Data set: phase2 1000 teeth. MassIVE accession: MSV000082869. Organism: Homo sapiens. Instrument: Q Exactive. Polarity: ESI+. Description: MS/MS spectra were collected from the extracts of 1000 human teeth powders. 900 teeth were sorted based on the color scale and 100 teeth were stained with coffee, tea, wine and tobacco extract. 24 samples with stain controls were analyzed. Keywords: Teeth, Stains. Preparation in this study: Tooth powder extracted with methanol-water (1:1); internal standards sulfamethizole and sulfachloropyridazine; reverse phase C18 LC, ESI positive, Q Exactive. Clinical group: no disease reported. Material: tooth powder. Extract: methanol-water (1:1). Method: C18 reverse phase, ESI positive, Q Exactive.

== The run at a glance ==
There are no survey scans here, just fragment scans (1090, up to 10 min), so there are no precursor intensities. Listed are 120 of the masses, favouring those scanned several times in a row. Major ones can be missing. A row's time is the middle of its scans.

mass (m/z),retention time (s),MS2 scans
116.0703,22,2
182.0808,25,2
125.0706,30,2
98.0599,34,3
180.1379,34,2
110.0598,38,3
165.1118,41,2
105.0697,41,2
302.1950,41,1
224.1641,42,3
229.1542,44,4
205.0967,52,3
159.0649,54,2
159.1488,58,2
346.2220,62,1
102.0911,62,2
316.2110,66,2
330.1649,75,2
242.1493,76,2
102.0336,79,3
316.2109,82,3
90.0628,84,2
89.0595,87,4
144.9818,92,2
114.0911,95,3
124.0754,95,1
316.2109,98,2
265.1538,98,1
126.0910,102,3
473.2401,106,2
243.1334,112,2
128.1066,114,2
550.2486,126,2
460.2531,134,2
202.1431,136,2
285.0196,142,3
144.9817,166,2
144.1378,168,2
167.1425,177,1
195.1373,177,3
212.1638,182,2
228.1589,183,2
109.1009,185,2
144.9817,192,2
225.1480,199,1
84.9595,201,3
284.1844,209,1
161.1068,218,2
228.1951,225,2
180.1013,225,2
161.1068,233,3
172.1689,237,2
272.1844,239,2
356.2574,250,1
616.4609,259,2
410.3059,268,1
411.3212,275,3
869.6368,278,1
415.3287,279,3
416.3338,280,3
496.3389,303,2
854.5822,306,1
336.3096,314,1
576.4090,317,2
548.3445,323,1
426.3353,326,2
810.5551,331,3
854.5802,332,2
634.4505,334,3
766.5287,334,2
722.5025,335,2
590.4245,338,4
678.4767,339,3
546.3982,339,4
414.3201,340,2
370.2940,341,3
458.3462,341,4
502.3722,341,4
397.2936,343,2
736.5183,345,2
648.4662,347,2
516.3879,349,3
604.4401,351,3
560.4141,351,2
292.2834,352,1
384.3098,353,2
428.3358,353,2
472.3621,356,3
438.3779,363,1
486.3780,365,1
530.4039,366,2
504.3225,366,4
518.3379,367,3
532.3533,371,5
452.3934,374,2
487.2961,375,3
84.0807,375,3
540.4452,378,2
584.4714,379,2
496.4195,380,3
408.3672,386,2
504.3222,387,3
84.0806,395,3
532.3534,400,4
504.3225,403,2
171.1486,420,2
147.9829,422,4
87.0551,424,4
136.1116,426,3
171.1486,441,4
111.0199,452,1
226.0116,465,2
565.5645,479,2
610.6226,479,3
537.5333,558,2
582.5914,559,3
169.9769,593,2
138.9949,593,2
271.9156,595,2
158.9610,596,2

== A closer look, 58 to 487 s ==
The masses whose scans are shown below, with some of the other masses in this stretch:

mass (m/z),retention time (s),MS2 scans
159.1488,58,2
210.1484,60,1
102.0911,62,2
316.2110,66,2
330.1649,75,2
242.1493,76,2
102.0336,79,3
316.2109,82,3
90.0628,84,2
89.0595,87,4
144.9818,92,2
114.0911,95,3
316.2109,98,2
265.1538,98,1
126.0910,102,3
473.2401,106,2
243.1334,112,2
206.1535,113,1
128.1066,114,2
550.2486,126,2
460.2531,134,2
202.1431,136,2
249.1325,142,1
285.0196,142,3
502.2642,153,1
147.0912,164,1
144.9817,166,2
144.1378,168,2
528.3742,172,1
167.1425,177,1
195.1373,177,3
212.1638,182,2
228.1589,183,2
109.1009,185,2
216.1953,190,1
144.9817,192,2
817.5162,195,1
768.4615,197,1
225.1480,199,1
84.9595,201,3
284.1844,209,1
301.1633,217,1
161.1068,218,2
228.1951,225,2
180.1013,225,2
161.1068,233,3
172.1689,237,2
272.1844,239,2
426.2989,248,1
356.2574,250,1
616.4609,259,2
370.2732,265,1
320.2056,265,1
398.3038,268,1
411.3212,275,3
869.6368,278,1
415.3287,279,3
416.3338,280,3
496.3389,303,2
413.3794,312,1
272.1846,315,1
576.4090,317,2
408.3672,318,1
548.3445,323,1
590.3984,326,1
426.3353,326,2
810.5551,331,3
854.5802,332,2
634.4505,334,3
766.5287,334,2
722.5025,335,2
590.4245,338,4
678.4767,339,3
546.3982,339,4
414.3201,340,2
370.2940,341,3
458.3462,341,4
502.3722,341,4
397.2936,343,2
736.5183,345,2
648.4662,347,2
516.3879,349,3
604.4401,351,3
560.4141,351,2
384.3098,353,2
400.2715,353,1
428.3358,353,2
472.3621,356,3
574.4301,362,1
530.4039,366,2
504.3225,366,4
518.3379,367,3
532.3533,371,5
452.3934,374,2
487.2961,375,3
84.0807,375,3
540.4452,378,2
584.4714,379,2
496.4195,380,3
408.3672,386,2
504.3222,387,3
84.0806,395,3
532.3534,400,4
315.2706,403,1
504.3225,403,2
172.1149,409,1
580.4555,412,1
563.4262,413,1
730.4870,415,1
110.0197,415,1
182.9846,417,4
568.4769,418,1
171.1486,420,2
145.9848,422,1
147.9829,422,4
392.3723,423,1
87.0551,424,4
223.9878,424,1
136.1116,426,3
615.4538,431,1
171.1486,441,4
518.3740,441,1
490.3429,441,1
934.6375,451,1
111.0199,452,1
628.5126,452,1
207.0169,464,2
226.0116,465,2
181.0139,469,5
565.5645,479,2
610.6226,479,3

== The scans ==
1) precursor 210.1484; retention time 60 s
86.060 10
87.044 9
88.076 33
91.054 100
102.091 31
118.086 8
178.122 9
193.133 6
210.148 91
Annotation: Ion formula C12H20NO2+; adduct and structure open. (p = 1.00). Class: Benzene and substituted derivatives.
Chance of each structure:
  2-methoxy-N-(2-phenylmethoxyethyl)ethanamine, COCCNCCOCc1ccccc1 as [M+H]+: 34%
  benzyl-bis(2-hydroxyethyl)-methylazanium, C[N+](CCO)(CCO)Cc1ccccc1 as [M]+: 6%
  2-[benzyl(2-methoxyethyl)amino]ethanol, COCCN(CCO)Cc1ccccc1 as [M+H]+: 6%
  none of these: 54%
Annotated peaks:
  m/z 210.148 precursor
  m/z 178.122 C11H16NO+ (loss of CH4O)
  m/z 118.086 C5H12NO2+ (loss of C7H8)
  m/z 102.091 C5H12NO+ (loss of C7H8O)
  m/z 91.054 C7H7+ (loss of C5H13NO2)
  m/z 88.076 C4H10NO+ (loss of C8H10O)
  m/z 87.044 C4H7O2+ (loss of C8H13N)
  m/z 86.060 C4H8NO+ (loss of C8H12O)

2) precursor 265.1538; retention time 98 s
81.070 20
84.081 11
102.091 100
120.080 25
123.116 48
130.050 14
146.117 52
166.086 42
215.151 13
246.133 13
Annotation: Ion formula C14H21N2O3+; adduct and structure open. (p = 1.00). Class: Carboxylic acids and derivatives.
Annotated peaks:
  m/z 166.086 C9H12NO2+ (loss of C5H9NO)
  m/z 146.117 C7H16NO2+ (loss of C7H5NO)
  m/z 130.050 C5H8NO3+ (loss of C9H13N)
  m/z 123.116 C9H15+ (loss of C5H6N2O3)
  m/z 120.080 C8H10N+ (loss of C6H11NO3)
  m/z 102.091 C5H12NO+ (loss of C9H9NO2)
  m/z 84.081 C5H10N+ (loss of C9H11NO3)
  m/z 81.070 C6H9+ (loss of C8H12N2O3)

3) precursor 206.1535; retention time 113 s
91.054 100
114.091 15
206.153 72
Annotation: Ion C13H20NO+, likely [M+H]+ of C13H19NO; structure open. (p = 0.91).
Annotated peaks:
  m/z 206.153 precursor
  m/z 114.091 C6H12NO+ (loss of C7H8)
  m/z 91.054 C7H7+ (loss of C6H13NO)

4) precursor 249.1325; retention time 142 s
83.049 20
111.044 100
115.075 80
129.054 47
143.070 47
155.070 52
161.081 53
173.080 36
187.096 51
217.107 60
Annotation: Ion C11H21O6+, likely [M+H]+ of C11H20O6; structure open. (p = 0.99).
Chance of each structure for C11H20O6 [M+H]+:
  6-O-[2-(2-hydroxyethoxy)ethyl] 1-O-methyl hexanedioate, COC(=O)CCCCC(=O)OCCOCCO (in silico): 13%
  O=C(O)CCCCCC(=O)OCCOCCO (in silico): 4%
  none of these: 83%
Annotated peaks:
  m/z 217.107 C10H17O5+ (loss of CH4O)
  m/z 187.096 C9H15O4+ (loss of C2H6O2)
  m/z 173.080 C8H13O4+ (loss of C3H8O2)
  m/z 161.081 C7H13O4+ (loss of C4H8O2)
  m/z 155.070 C8H11O3+
  m/z 143.070 C7H11O3+ (loss of C4H10O3)
  m/z 129.054 C6H9O3+ (loss of C5H12O3)
  m/z 115.075 C6H11O2+ (loss of C5H10O4)
  m/z 111.044 C6H7O2+
  m/z 83.049 C5H7O+ (loss of C6H14O5)

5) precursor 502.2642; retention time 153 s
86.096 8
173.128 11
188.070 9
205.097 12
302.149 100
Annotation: Ion C25H36N5O6+, likely [M+H]+ of C25H35N5O6; structure open. (p = 1.00).
Chance of each structure for C25H35N5O6 [M+H]+:
  CCC(C)C(NC(=O)C(N)CO)C(=O)N1CCCC1C(=O)NC(Cc1c[nH]c2ccccc12)C(=O)O (in silico): 13%
  CC(C)CC(NC(=O)C(N)CO)C(=O)N1CCCC1C(=O)NC(Cc1c[nH]c2ccccc12)C(=O)O (in silico): 8%
  none of these: 79%
Annotated peaks:
  m/z 302.149 C16H20N3O3+
  m/z 205.097 C11H13N2O2+
  m/z 188.070 C11H10NO2+
  m/z 173.128 C8H17N2O2+
  m/z 86.096 C5H12N+

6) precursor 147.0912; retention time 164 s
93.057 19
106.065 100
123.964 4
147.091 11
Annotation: Ion formula C9H11N2+; adduct and structure open. (p = 1.00).
Annotated peaks:
  m/z 147.091 precursor
  m/z 106.065 C7H8N+ (loss of C2H3N)
  m/z 93.057 C6H7N+•

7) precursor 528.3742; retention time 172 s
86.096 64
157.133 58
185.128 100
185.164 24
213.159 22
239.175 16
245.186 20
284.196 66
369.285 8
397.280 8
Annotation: Ion C26H50N5O6+, likely [M+H]+ of C26H49N5O6; structure open. (p = 0.98).
Annotated peaks:
  m/z 397.280 C20H37N4O4+ (loss of C6H13NO2)
  m/z 369.285 C19H37N4O3+ (loss of C7H13NO3)
  m/z 284.196 C14H26N3O3+
  m/z 245.186 C12H25N2O3+
  m/z 239.175 C13H23N2O2+
  m/z 213.159 C11H21N2O2+
  m/z 185.164 C10H21N2O+
  m/z 185.128 C9H17N2O2+
  m/z 157.133 C8H17N2O+
  m/z 86.096 C5H12N+

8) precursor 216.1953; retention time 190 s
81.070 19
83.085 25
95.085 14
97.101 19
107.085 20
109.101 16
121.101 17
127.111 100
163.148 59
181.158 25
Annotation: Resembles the [M+H]+ spectrum of 3-hydroxylauric acid (CCCCCCCCCC(O)CC(=O)O, m/z 217.1798); the precursor differs by +HN -O. So [M+H]+ of C12H25NO2. The link is tentative.
Annotated peaks:
  m/z 181.158 C12H21O+ (loss of H2O + NH3)
  m/z 163.148 C12H19+ (loss of 2 H2O + NH3)
  m/z 121.101 C9H13+
  m/z 109.101 C8H13+
  m/z 107.085 C8H11+
  m/z 97.101 C7H13+ (loss of C5H13NO2)
  m/z 95.085 C7H11+
  m/z 83.085 C6H11+ (loss of C6H15NO2)
  m/z 81.070 C6H9+

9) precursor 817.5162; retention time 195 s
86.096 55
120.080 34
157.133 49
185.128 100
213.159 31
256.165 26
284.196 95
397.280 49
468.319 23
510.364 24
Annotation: Ion C41H69N8O9+, likely [M+H]+ of C41H68N8O9; structure open. (p = 0.98). Class: Polypeptides.
Annotated peaks:
  m/z 284.196 C14H26N3O3+
  m/z 256.165 C12H22N3O3+
  m/z 213.159 C11H21N2O2+
  m/z 185.128 C9H17N2O2+
  m/z 157.133 C8H17N2O+
  m/z 120.080 C8H10N+
  m/z 86.096 C5H12N+

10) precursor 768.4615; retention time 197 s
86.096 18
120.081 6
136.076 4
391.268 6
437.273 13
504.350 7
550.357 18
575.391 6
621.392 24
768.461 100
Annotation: Ion C38H63N7NaO8+, likely [M+Na]+ of C38H63N7O8; structure open. (p = 0.92). Class: Polypeptides. Another ion of the same compound would help confirm this.
Annotated peaks:
  m/z 768.461 precursor
  m/z 621.392 C29H54N6NaO7+ (loss of C9H9NO)
  m/z 437.273 C20H38N4NaO5+
  m/z 136.076 C8H10NO+
  m/z 120.081 C8H10N+
  m/z 86.096 C5H12N+

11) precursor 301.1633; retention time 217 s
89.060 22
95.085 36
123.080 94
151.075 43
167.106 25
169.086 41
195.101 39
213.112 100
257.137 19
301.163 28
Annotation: Ion formula probably C15H25O6+. Another ion of the same compound would help confirm this. (p = 0.57).
Annotated peaks:
  m/z 301.163 precursor
  m/z 257.137 C13H21O5+ (loss of C2H4O)
  m/z 213.112 C11H17O4+ (loss of C4H8O2)
  m/z 195.101 C11H15O3+ (loss of C4H10O3)
  m/z 169.086 C9H13O3+ (loss of C6H12O3)
  m/z 167.106 C10H15O2+ (loss of C5H10O4)
  m/z 151.075 C9H11O2+ (loss of C6H14O4)
  m/z 123.080 C8H11O+ (loss of C7H14O5)
  m/z 95.085 C7H11+
  m/z 89.060 C4H9O2+

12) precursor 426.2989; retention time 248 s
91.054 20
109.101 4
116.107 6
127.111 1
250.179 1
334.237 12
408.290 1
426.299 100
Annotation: Ion C27H40NO3+, likely [M]+ of C27H40NO3; structure open. (p = 0.76). Class: Benzene and substituted derivatives.
Annotated peaks:
  m/z 426.299 precursor
  m/z 334.237 C20H32NO3+ (loss of C7H8)
  m/z 250.179 C15H24NO2+ (loss of C12H16O)
  m/z 127.111 C8H15O+
  m/z 116.107 C6H14NO+
  m/z 109.101 C8H13+
  m/z 91.054 C7H7+

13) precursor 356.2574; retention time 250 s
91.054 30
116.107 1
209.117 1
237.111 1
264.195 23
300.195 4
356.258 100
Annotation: Ion formula probably C23H34NO2+. (p = 0.77). Class: Benzene and substituted derivatives.
Chance of each structure for C23H34NO2 [M]+:
  CC(C)(C)c1ccc(OCCOCC[N+](C)(C)Cc2ccccc2)cc1: 19%
  none of these: 81%
Annotated peaks:
  m/z 356.258 precursor
  m/z 300.195 C19H26NO2+ (loss of C4H8)
  m/z 264.195 C16H26NO2+ (loss of C7H8)
  m/z 116.107 C6H14NO+
  m/z 91.054 C7H7+

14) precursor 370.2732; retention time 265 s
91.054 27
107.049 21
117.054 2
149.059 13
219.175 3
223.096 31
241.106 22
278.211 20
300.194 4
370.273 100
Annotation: Ion formula C24H36NO2+; adduct and structure open. (p = 0.98). Class: Benzene and substituted derivatives.
Annotated peaks:
  m/z 370.273 precursor
  m/z 300.194 C19H26NO2+ (loss of C5H10)
  m/z 278.211 C17H28NO2+ (loss of C7H8)
  m/z 219.175 C15H23O+ (loss of C9H13NO)
  m/z 149.059 C9H9O2+
  m/z 107.049 C7H7O+
  m/z 91.054 C7H7+

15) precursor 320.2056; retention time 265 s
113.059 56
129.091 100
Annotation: Ion formula C15H30NO6+; adduct and structure open. (p = 0.98).
Annotated peaks:
  m/z 129.091 C7H13O2+ (loss of C8H17NO4)
  m/z 113.059 C6H9O2+

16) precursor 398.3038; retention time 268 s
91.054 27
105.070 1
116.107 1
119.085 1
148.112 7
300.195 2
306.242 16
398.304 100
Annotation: Ion formula C26H40NO2+; adduct and structure open. (p = 0.99). Class: Benzene and substituted derivatives.
Annotated peaks:
  m/z 398.304 precursor
  m/z 306.242 C19H32NO2+ (loss of C7H8)
  m/z 300.195 C19H26NO2+ (loss of C7H14)
  m/z 148.112 C10H14N+
  m/z 116.107 C6H14NO+
  m/z 91.054 C7H7+

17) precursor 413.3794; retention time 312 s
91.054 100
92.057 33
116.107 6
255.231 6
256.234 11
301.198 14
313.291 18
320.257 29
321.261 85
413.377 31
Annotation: Ion formula probably C25H50NO3+. The selected precursor is its M+1 isotope peak.

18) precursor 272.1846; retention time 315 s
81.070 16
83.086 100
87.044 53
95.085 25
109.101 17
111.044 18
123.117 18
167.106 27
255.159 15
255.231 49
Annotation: Ion C14H26NO4+, likely [M+NH4]+ of C14H22O4; structure open. (p = 0.84).
Chance of each structure for C14H22O4 [M+NH4]+:
  6-(2-methylprop-2-enoyloxy)hexyl 2-methylprop-2-enoate, C=C(C)C(=O)OCCCCCCOC(=O)C(=C)C: 25%
  6-but-2-enoyloxyhexyl but-2-enoate, CC=CC(=O)OCCCCCCOC(=O)C=CC: 4%
  none of these: 71%
Annotated peaks:
  m/z 255.159 C14H23O4+ (loss of NH3)
  m/z 167.106 C10H15O2+ (loss of C4H11NO2)
  m/z 123.117 C9H15+ (loss of C5H11NO4)
  m/z 111.044 C6H7O2+ (loss of C8H19NO2)
  m/z 109.101 C8H13+ (loss of C6H13NO4)
  m/z 95.085 C7H11+ (loss of C7H15NO4)
  m/z 87.044 C4H7O2+ (loss of C10H19NO2)
  m/z 83.086 C6H11+ (loss of C8H15NO4)
  m/z 81.070 C6H9+ (loss of C8H17NO4)

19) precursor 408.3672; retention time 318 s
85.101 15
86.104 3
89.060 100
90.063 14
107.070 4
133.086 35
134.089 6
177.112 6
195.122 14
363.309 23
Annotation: [M+NH4]+ of C22H46O5; a weak lead is 2-[2-[2-(2-tetradecoxyethoxy)ethoxy]ethoxy]ethanol, CCCCCCCCCCCCCCOCCOCCOCCOCCO or something close to it. (p = 0.68). Class: Organooxygen compounds.
Annotated peaks:
  m/z 363.309 C20H43O5+ (loss of C2H7N)
  m/z 195.122 C8H19O5+
  m/z 107.070 C4H11O3+
  m/z 85.101 C6H13+

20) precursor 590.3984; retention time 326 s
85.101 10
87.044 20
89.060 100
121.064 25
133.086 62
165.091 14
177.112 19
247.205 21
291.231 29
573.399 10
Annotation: Candidate ion formulas, none certain: C29H56N3O9+, score 0.65. If C29H56N3O9+: fragments: 291.231 C19H31O2+, 247.205 C17H27O+, 177.112 C8H17O4+, 165.091 C10H13O2+, 133.086 C6H13O3+, 121.064 C8H9O+, 89.060 C4H9O2+, 87.044 C4H7O2+, 85.101 C6H13+. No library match.

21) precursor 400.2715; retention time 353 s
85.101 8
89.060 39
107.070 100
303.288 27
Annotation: [M+NH4]+ of C18H38O6S; a weak lead is 2-(2-tetradecoxyethoxy)ethyl hydrogen sulfate, CCCCCCCCCCCCCCOCCOCCOS(=O)(=O)O or something close to it. (p = 0.61). Class: Organic sulfuric acids and derivatives.
Annotated peaks:
  m/z 303.288 C18H39O3+ (loss of H3NO3S)
  m/z 107.070 C4H11O3+
  m/z 89.060 C4H9O2+
  m/z 85.101 C6H13+

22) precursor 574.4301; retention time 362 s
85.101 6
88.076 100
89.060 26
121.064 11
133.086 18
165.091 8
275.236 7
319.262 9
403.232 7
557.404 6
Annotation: Ion formula C31H60NO8+; adduct and structure open. A better scan would help confirm this. (p = 0.90).
Annotated peaks:
  m/z 557.404 C31H57O8+ (loss of NH3)
  m/z 403.232 C20H35O8+ (loss of C11H25N)
  m/z 275.236 C19H31O+
  m/z 165.091 C10H13O2+
  m/z 121.064 C8H9O+
  m/z 85.101 C6H13+

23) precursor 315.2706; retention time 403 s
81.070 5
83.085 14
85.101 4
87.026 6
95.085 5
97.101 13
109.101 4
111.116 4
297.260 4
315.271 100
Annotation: Ion C19H39OS+, likely [M+H]+ of C19H38OS; structure open. (p = 0.76).
Annotated peaks:
  m/z 315.271 precursor
  m/z 297.260 C19H37S+ (loss of H2O)
  m/z 111.116 C8H15+
  m/z 109.101 C8H13+
  m/z 97.101 C7H13+
  m/z 95.085 C7H11+
  m/z 87.026 C4H7S+
  m/z 85.101 C6H13+
  m/z 83.085 C6H11+
  m/z 81.070 C6H9+

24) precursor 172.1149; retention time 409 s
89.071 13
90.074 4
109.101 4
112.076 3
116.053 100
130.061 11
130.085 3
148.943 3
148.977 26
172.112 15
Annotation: Ion C9H18NS+, likely [M+H]+ of C9H17NS; structure open. (p = 0.74).
Chance of each structure for C9H17NS [M+H]+:
  CC1=NC(CC(C)C)SC1C: 9%
  CCC(C)CCCCN=C=S (in silico): 3%
  none of these: 88%
Annotated peaks:
  m/z 116.053 C5H10NS+ (loss of C4H8)

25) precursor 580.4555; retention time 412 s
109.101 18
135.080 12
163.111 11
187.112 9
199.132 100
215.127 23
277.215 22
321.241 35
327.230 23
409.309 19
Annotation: Ion formula probably C32H63NNaO6+. Another ion of the same compound would help confirm this. (p = 0.57).
Annotated peaks:
  m/z 277.215 C18H29O2+
  m/z 215.127 C11H19O4+
  m/z 199.132 C11H19O3+
  m/z 187.112 C13H15O+
  m/z 163.111 C11H15O+
  m/z 135.080 C9H11O+
  m/z 109.101 C8H13+

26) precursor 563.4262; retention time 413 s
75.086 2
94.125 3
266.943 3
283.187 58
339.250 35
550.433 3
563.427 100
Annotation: Ion formula probably C32H60NaO6+. (p = 0.70).
Annotated peaks:
  m/z 563.427 precursor
  m/z 339.250 C18H36NaO4+
  m/z 283.187 C14H28NaO4+

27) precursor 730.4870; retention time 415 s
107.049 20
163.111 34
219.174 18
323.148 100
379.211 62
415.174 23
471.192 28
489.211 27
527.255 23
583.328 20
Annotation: Ion C42H68NO9+, likely [M+NH4]+ of C42H64O9; structure open. (p = 0.89). Class: Benzene and substituted derivatives.
Chance of each structure for C42H64O9 [M+NH4]+:
  CCC(=O)OCC(CO)(COC(=O)CCc1cc(C(C)(C)C)c(O)c(C(C)(C)C)c1)COC(=O)CCc1cc(C(C)(C)C)c(O)c(C(C)(C)C)c1 (in silico): 12%
  CC(C)(C)c1cc(CCC(=O)OCC(CO)(COCC2CO2)COC(=O)CCc2cc(C(C)(C)C)c(O)c(C(C)(C)C)c2)cc(C(C)(C)C)c1O (in silico): 8%
  none of these: 80%
Annotated peaks:
  m/z 489.211 C26H33O9+
  m/z 415.174 C23H27O7+
  m/z 379.211 C21H31O6+
  m/z 323.148 C17H23O6+
  m/z 219.174 C15H23O+
  m/z 163.111 C11H15O+
  m/z 107.049 C7H7O+

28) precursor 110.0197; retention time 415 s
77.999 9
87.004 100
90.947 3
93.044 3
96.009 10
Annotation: Likely inorganic or metal-containing ion. (p = 0.92)

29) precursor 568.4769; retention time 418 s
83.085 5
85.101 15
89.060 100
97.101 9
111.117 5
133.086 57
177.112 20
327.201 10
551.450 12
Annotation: [M+NH4]+ of C30H62O8; a weak lead is CCCCCCCCCCCCCCCCOCCOCCOCCOCCOCCOCCOCCO or something close to it. (p = 0.70). Class: Organooxygen compounds.
Annotated peaks:
  m/z 551.450 C30H63O8+ (loss of NH3)
  m/z 327.201 C14H31O8+
  m/z 111.117 C8H15+
  m/z 97.101 C7H13+
  m/z 85.101 C6H13+
  m/z 83.085 C6H11+

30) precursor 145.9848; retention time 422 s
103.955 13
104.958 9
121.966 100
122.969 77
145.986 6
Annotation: Likely inorganic or metal-containing ion. (p = 0.80)

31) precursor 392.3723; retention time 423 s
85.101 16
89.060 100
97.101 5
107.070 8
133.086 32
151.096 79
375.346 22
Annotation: [M+NH4]+ of C22H46O4; probably 2-[2-(2-hexadecoxyethoxy)ethoxy]ethanol, CCCCCCCCCCCCCCCCOCCOCCOCCO or a near isomer. (p = 0.71). Class: Organooxygen compounds.
Annotated peaks:
  m/z 375.346 C22H47O4+ (loss of NH3)
  m/z 151.096 C6H15O4+
  m/z 107.070 C4H11O3+
  m/z 97.101 C7H13+
  m/z 85.101 C6H13+

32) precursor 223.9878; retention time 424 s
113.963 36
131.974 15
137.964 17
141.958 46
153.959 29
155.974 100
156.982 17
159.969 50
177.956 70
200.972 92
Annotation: Likely inorganic or metal-containing ion. (p = 0.80)

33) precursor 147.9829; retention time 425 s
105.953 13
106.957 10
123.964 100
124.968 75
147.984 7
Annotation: Likely inorganic or metal-containing ion. (p = 0.80)

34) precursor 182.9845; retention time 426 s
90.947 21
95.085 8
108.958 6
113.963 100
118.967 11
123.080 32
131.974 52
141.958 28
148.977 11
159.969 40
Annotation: Likely inorganic or metal-containing ion. (p = 0.80)

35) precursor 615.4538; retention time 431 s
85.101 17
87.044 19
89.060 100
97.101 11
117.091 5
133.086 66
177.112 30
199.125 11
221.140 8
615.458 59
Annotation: Low-mass fragments fit 133.086 C6H13O3+, 117.091 C6H13O2+, 97.101 C7H13+, 89.060 C4H9O2+, 87.044 C4H7O2+, 85.101 C6H13+. No formula scored well. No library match.

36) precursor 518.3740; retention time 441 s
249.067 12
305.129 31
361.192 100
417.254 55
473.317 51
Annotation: Neutral losses: C2H7N to 473.317. Candidate ion formulas, none certain: C31H53NO3P+, score 0.27. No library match.

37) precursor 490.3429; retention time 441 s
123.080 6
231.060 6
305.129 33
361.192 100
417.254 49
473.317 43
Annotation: Ion formula probably C29H49NO3P+. (p = 0.78). Class: Benzene and substituted derivatives.
Annotated peaks:
  m/z 473.317 C29H46O3P+ (loss of NH3)
  m/z 417.254 C25H38O3P+ (loss of C4H11N)
  m/z 361.192 C21H30O3P+ (loss of C8H19N)
  m/z 305.129 C17H22O3P+ (loss of C12H27N)

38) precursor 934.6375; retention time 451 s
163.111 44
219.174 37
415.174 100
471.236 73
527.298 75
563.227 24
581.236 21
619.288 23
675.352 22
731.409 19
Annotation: Likely CC(C)(C)c1cc(CCC(=O)OCC(CO)(COC(=O)CCc2cc(C(C)(C)C)c(O)c(C(C)(C)C)c2)COC(=O)CCc2cc(C(C)(C)C)c(O)c(C(C)(C)C)c2)cc(C(C)(C)C)c1O (C56H84O10, [M+NH4]+). (p = 0.74).
Chance of each structure for C56H84O10 [M+NH4]+:
  CC(C)(C)c1cc(CCC(=O)OCC(CO)(COC(=O)CCc2cc(C(C)(C)C)c(O)c(C(C)(C)C)c2)COC(=O)CCc2cc(C(C)(C)C)c(O)c(C(C)(C)C)c2)cc(C(C)(C)C)c1O: 74%
  none of these: 26%
Annotated peaks:
  m/z 581.236 C32H37O10+
  m/z 527.298 C31H43O7+
  m/z 471.236 C27H35O7+
  m/z 415.174 C23H27O7+
  m/z 219.174 C15H23O+
  m/z 163.111 C11H15O+

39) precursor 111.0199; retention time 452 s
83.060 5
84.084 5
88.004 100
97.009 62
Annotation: Ion formula probably C2H8O3P+. A better scan would help confirm this.

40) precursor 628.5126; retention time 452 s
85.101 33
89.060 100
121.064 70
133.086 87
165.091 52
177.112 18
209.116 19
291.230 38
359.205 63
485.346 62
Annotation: [M+NH4]+ of C36H66O7; a weak lead is CCCCCCCCCCCCCCCCCCc1ccc(OCCOCCOCCOCCOCCOCCO)cc1 or something close to it. (p = 0.51).
Chance of each structure for C36H66O7 [M+NH4]+:
  CCCCCCCCCCCCCCCCCCc1ccc(OCCOCCOCCOCCOCCOCCO)cc1: 32%
  none of these: 68%
Annotated peaks:
  m/z 485.346 C27H49O7+ (loss of C9H21N)
  m/z 359.205 C18H31O7+
  m/z 291.230 C19H31O2+
  m/z 209.116 C12H17O3+
  m/z 165.091 C10H13O2+
  m/z 121.064 C8H9O+
  m/z 85.101 C6H13+

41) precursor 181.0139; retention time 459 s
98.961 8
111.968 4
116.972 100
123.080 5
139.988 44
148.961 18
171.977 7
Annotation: Likely inorganic or metal-containing ion. (p = 0.80)

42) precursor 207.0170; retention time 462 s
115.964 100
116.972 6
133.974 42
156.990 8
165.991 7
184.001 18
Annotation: Likely inorganic or metal-containing ion. A better scan would help confirm this. (p = 0.78)

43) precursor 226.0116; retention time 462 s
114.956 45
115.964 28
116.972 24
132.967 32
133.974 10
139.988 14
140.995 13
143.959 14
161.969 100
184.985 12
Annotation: Likely inorganic or metal-containing ion. (p = 0.80)

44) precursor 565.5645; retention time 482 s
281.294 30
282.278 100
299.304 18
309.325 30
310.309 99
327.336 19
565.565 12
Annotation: [M+H]+ of C36H72N2O2; probably N-[2-(hexadecanoylamino)ethyl]octadecanamide, CCCCCCCCCCCCCCCCCC(=O)NCCNC(=O)CCCCCCCCCCCCCCC or a near isomer. (p = 0.73). Class: Fatty Acyls.
Annotated peaks:
  m/z 565.565 precursor
  m/z 327.336 C20H43N2O+
  m/z 310.309 C20H40NO+
  m/z 309.325 C20H41N2+
  m/z 299.304 C18H39N2O+
  m/z 282.278 C18H36NO+
  m/z 281.294 C18H37N2+

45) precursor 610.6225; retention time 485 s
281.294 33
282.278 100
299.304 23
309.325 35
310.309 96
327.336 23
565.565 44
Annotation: Neutral losses: C2H7N to 565.565. Candidate ion formulas, none certain: C38H80N3O2+, score 0.85. Top candidate: [M+H]+ of C38H79N3O2. If C38H80N3O2+: fragments: 565.565 C36H73N2O2+, 327.336 C20H43N2O+, 310.309 C20H40NO+, 309.325 C20H41N2+, 299.304 C18H39N2O+, 282.278 C18H36NO+, 281.294 C18H37N2+. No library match.

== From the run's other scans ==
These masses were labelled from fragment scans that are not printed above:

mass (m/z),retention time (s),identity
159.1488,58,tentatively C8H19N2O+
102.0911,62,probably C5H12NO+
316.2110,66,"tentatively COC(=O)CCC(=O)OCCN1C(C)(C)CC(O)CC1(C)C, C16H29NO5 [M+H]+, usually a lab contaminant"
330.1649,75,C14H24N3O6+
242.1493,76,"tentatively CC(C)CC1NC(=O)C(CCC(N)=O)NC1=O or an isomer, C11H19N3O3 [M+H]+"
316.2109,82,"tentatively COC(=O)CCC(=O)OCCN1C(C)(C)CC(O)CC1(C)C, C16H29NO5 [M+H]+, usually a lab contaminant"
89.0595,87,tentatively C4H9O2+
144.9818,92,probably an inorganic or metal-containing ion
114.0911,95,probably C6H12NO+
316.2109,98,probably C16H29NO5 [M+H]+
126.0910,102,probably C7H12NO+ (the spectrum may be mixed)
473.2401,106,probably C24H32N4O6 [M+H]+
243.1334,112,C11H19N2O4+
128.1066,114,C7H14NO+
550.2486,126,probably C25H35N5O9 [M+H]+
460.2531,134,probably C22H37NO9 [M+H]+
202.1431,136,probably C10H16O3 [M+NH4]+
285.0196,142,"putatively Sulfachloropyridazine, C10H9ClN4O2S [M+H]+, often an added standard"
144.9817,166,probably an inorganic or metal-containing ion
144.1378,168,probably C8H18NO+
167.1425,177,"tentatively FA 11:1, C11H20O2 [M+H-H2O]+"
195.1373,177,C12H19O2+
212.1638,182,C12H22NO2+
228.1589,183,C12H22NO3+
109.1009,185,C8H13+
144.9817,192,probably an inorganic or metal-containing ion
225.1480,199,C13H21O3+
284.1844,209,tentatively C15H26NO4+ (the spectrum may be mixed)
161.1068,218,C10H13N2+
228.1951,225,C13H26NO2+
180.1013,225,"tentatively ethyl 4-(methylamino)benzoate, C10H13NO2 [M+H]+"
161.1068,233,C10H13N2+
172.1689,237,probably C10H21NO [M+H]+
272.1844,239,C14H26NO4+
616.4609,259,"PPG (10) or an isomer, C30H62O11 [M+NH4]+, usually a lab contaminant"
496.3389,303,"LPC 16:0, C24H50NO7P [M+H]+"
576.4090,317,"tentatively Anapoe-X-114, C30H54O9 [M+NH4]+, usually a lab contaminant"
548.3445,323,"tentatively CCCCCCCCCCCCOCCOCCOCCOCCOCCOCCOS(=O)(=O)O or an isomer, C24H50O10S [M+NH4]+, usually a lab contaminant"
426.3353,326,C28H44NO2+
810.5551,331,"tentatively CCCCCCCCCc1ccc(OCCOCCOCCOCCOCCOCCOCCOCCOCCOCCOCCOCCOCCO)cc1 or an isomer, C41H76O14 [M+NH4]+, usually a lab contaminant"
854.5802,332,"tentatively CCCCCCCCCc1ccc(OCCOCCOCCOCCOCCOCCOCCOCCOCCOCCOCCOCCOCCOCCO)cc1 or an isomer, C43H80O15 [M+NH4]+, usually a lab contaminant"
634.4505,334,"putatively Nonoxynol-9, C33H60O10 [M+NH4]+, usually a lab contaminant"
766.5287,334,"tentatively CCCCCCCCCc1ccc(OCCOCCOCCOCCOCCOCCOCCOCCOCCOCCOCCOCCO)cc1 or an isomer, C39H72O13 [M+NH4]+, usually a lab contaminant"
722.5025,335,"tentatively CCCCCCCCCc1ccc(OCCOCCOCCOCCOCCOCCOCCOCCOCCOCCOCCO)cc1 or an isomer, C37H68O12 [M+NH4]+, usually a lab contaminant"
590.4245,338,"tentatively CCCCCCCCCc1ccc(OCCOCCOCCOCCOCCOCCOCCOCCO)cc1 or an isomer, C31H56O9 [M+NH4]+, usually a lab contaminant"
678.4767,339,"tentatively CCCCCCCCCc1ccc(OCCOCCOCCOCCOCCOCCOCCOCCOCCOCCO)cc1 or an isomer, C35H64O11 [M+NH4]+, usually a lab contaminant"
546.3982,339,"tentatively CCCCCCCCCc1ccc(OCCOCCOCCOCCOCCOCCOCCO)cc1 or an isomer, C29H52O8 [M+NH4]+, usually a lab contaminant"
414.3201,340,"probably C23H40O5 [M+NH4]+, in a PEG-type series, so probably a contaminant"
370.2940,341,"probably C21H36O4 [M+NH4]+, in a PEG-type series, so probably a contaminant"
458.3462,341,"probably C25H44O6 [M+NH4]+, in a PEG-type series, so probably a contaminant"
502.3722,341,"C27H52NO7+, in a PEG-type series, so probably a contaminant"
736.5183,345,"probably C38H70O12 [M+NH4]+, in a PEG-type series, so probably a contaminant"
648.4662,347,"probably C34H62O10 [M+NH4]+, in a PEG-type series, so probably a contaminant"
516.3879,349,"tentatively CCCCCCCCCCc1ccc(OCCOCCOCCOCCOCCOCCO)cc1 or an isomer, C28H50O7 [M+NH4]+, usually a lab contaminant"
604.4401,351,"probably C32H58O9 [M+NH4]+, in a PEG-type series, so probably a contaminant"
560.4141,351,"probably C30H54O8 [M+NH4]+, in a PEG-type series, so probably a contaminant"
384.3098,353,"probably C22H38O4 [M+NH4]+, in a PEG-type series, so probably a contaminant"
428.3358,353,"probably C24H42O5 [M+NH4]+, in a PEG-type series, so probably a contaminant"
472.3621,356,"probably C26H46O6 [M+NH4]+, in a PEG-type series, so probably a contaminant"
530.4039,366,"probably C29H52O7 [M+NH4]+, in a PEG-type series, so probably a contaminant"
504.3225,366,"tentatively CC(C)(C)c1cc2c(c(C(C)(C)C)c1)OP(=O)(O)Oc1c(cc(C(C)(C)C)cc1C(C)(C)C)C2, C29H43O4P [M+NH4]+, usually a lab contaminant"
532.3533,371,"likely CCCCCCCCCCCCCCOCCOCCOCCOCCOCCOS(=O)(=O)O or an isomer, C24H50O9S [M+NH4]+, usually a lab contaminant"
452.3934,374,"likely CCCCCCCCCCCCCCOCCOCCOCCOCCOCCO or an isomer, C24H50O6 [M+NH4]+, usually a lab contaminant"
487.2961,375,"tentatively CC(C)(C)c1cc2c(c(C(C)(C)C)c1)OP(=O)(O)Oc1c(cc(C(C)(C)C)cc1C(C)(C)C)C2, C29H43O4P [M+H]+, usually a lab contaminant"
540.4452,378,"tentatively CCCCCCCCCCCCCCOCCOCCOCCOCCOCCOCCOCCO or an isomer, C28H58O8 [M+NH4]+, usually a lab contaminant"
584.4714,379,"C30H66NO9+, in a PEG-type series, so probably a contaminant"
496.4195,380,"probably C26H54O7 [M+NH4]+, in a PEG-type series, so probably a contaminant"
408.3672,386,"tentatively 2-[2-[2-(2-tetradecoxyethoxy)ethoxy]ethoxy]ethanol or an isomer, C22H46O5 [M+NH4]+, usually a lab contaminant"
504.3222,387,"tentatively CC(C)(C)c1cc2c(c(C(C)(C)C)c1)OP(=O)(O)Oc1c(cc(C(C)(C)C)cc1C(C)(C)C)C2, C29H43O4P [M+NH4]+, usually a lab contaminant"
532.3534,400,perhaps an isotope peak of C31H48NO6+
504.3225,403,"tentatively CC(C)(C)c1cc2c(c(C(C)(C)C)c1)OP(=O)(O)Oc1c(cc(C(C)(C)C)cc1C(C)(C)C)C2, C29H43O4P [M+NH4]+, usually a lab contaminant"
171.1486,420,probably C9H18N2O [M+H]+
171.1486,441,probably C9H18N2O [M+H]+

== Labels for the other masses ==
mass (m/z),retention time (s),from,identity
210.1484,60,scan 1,C12H20NO2+
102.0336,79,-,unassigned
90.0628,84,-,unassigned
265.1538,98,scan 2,C14H21N2O3+
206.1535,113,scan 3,probably C13H19NO [M+H]+
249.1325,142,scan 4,probably C11H20O6 [M+H]+
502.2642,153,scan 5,probably C25H35N5O6 [M+H]+
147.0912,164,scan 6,C9H11N2+
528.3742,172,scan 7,probably C26H49N5O6 [M+H]+
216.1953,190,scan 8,probably C12H25NO2 [M+H]+
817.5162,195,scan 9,probably C41H68N8O9 [M+H]+
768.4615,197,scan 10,probably C38H63N7O8 [M+Na]+
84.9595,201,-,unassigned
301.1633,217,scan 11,tentatively C15H25O6+
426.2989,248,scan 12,probably C27H40NO3 [M]+
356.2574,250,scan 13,tentatively C23H34NO2+
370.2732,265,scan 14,C24H36NO2+
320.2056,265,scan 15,C15H30NO6+
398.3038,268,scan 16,C26H40NO2+
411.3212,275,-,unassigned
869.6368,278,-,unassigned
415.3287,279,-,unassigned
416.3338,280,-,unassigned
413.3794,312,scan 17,perhaps an isotope peak of C25H50NO3+
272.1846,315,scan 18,probably C14H22O4 [M+NH4]+
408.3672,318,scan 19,"tentatively 2-[2-[2-(2-tetradecoxyethoxy)ethoxy]ethoxy]ethanol or an isomer, C22H46O5 [M+NH4]+, usually a lab contaminant"
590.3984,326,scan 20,unassigned
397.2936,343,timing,"probably [M+H]+ of the molecule that gives 414.3201 (C23H40O5), in a PEG-type series, so probably a contaminant"
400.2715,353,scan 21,"tentatively 2-(2-tetradecoxyethoxy)ethyl hydrogen sulfate or an isomer, C18H38O6S [M+NH4]+, usually a lab contaminant"
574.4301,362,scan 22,"probably C31H60NO8+, in a PEG-type series, so probably a contaminant"
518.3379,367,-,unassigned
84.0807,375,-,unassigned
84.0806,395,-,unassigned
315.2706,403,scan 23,probably C19H38OS [M+H]+
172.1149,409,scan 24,probably C9H17NS [M+H]+
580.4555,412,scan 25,tentatively C32H63NNaO6+
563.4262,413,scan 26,tentatively C32H60NaO6+
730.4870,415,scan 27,probably C42H64O9 [M+NH4]+
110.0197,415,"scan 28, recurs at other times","probably an inorganic or metal-containing ion (perhaps background, or a peak's tail)"
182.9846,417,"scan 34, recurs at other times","probably an inorganic or metal-containing ion (perhaps background, or a peak's tail)"
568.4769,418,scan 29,"tentatively CCCCCCCCCCCCCCCCOCCOCCOCCOCCOCCOCCOCCO or an isomer, C30H62O8 [M+NH4]+, usually a lab contaminant"
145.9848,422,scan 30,probably an inorganic or metal-containing ion
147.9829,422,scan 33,probably an inorganic or metal-containing ion
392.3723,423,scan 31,"likely 2-[2-(2-hexadecoxyethoxy)ethoxy]ethanol or an isomer, C22H46O4 [M+NH4]+, usually a lab contaminant"
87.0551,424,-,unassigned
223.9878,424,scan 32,probably an inorganic or metal-containing ion
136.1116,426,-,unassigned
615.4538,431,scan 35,unassigned
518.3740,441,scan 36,unassigned
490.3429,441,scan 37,tentatively C29H49NO3P+
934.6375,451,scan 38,"likely CC(C)(C)c1cc(CCC(=O)OCC(CO)(COC(=O)CCc2cc(C(C)(C)C)c(O)c(C(C)(C)C)c2)COC(=O)CCc2cc(C(C)(C)C)c(O)c(C(C)(C)C)c2)cc(C(C)(C)C)c1O, C56H84O10 [M+NH4]+, usually a lab contaminant"
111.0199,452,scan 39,tentatively C2H8O3P+
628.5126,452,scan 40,"tentatively CCCCCCCCCCCCCCCCCCc1ccc(OCCOCCOCCOCCOCCOCCO)cc1 or an isomer, C36H66O7 [M+NH4]+, usually a lab contaminant"
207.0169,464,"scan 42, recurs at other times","probably an inorganic or metal-containing ion (perhaps background, or a peak's tail)"
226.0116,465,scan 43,probably an inorganic or metal-containing ion
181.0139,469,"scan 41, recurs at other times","probably an inorganic or metal-containing ion (perhaps background, or a peak's tail)"
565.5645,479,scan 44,"likely N-[2-(hexadecanoylamino)ethyl]octadecanamide or an isomer, C36H72N2O2 [M+H]+, usually a lab contaminant"
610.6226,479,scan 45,unassigned

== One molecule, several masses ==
- At 340 s, 2 masses probably come from one molecule, C23H40O5, in a PEG-type series, so probably a contaminant: 414.3201 [M+NH4]+ and 397.2936 [M+H]+.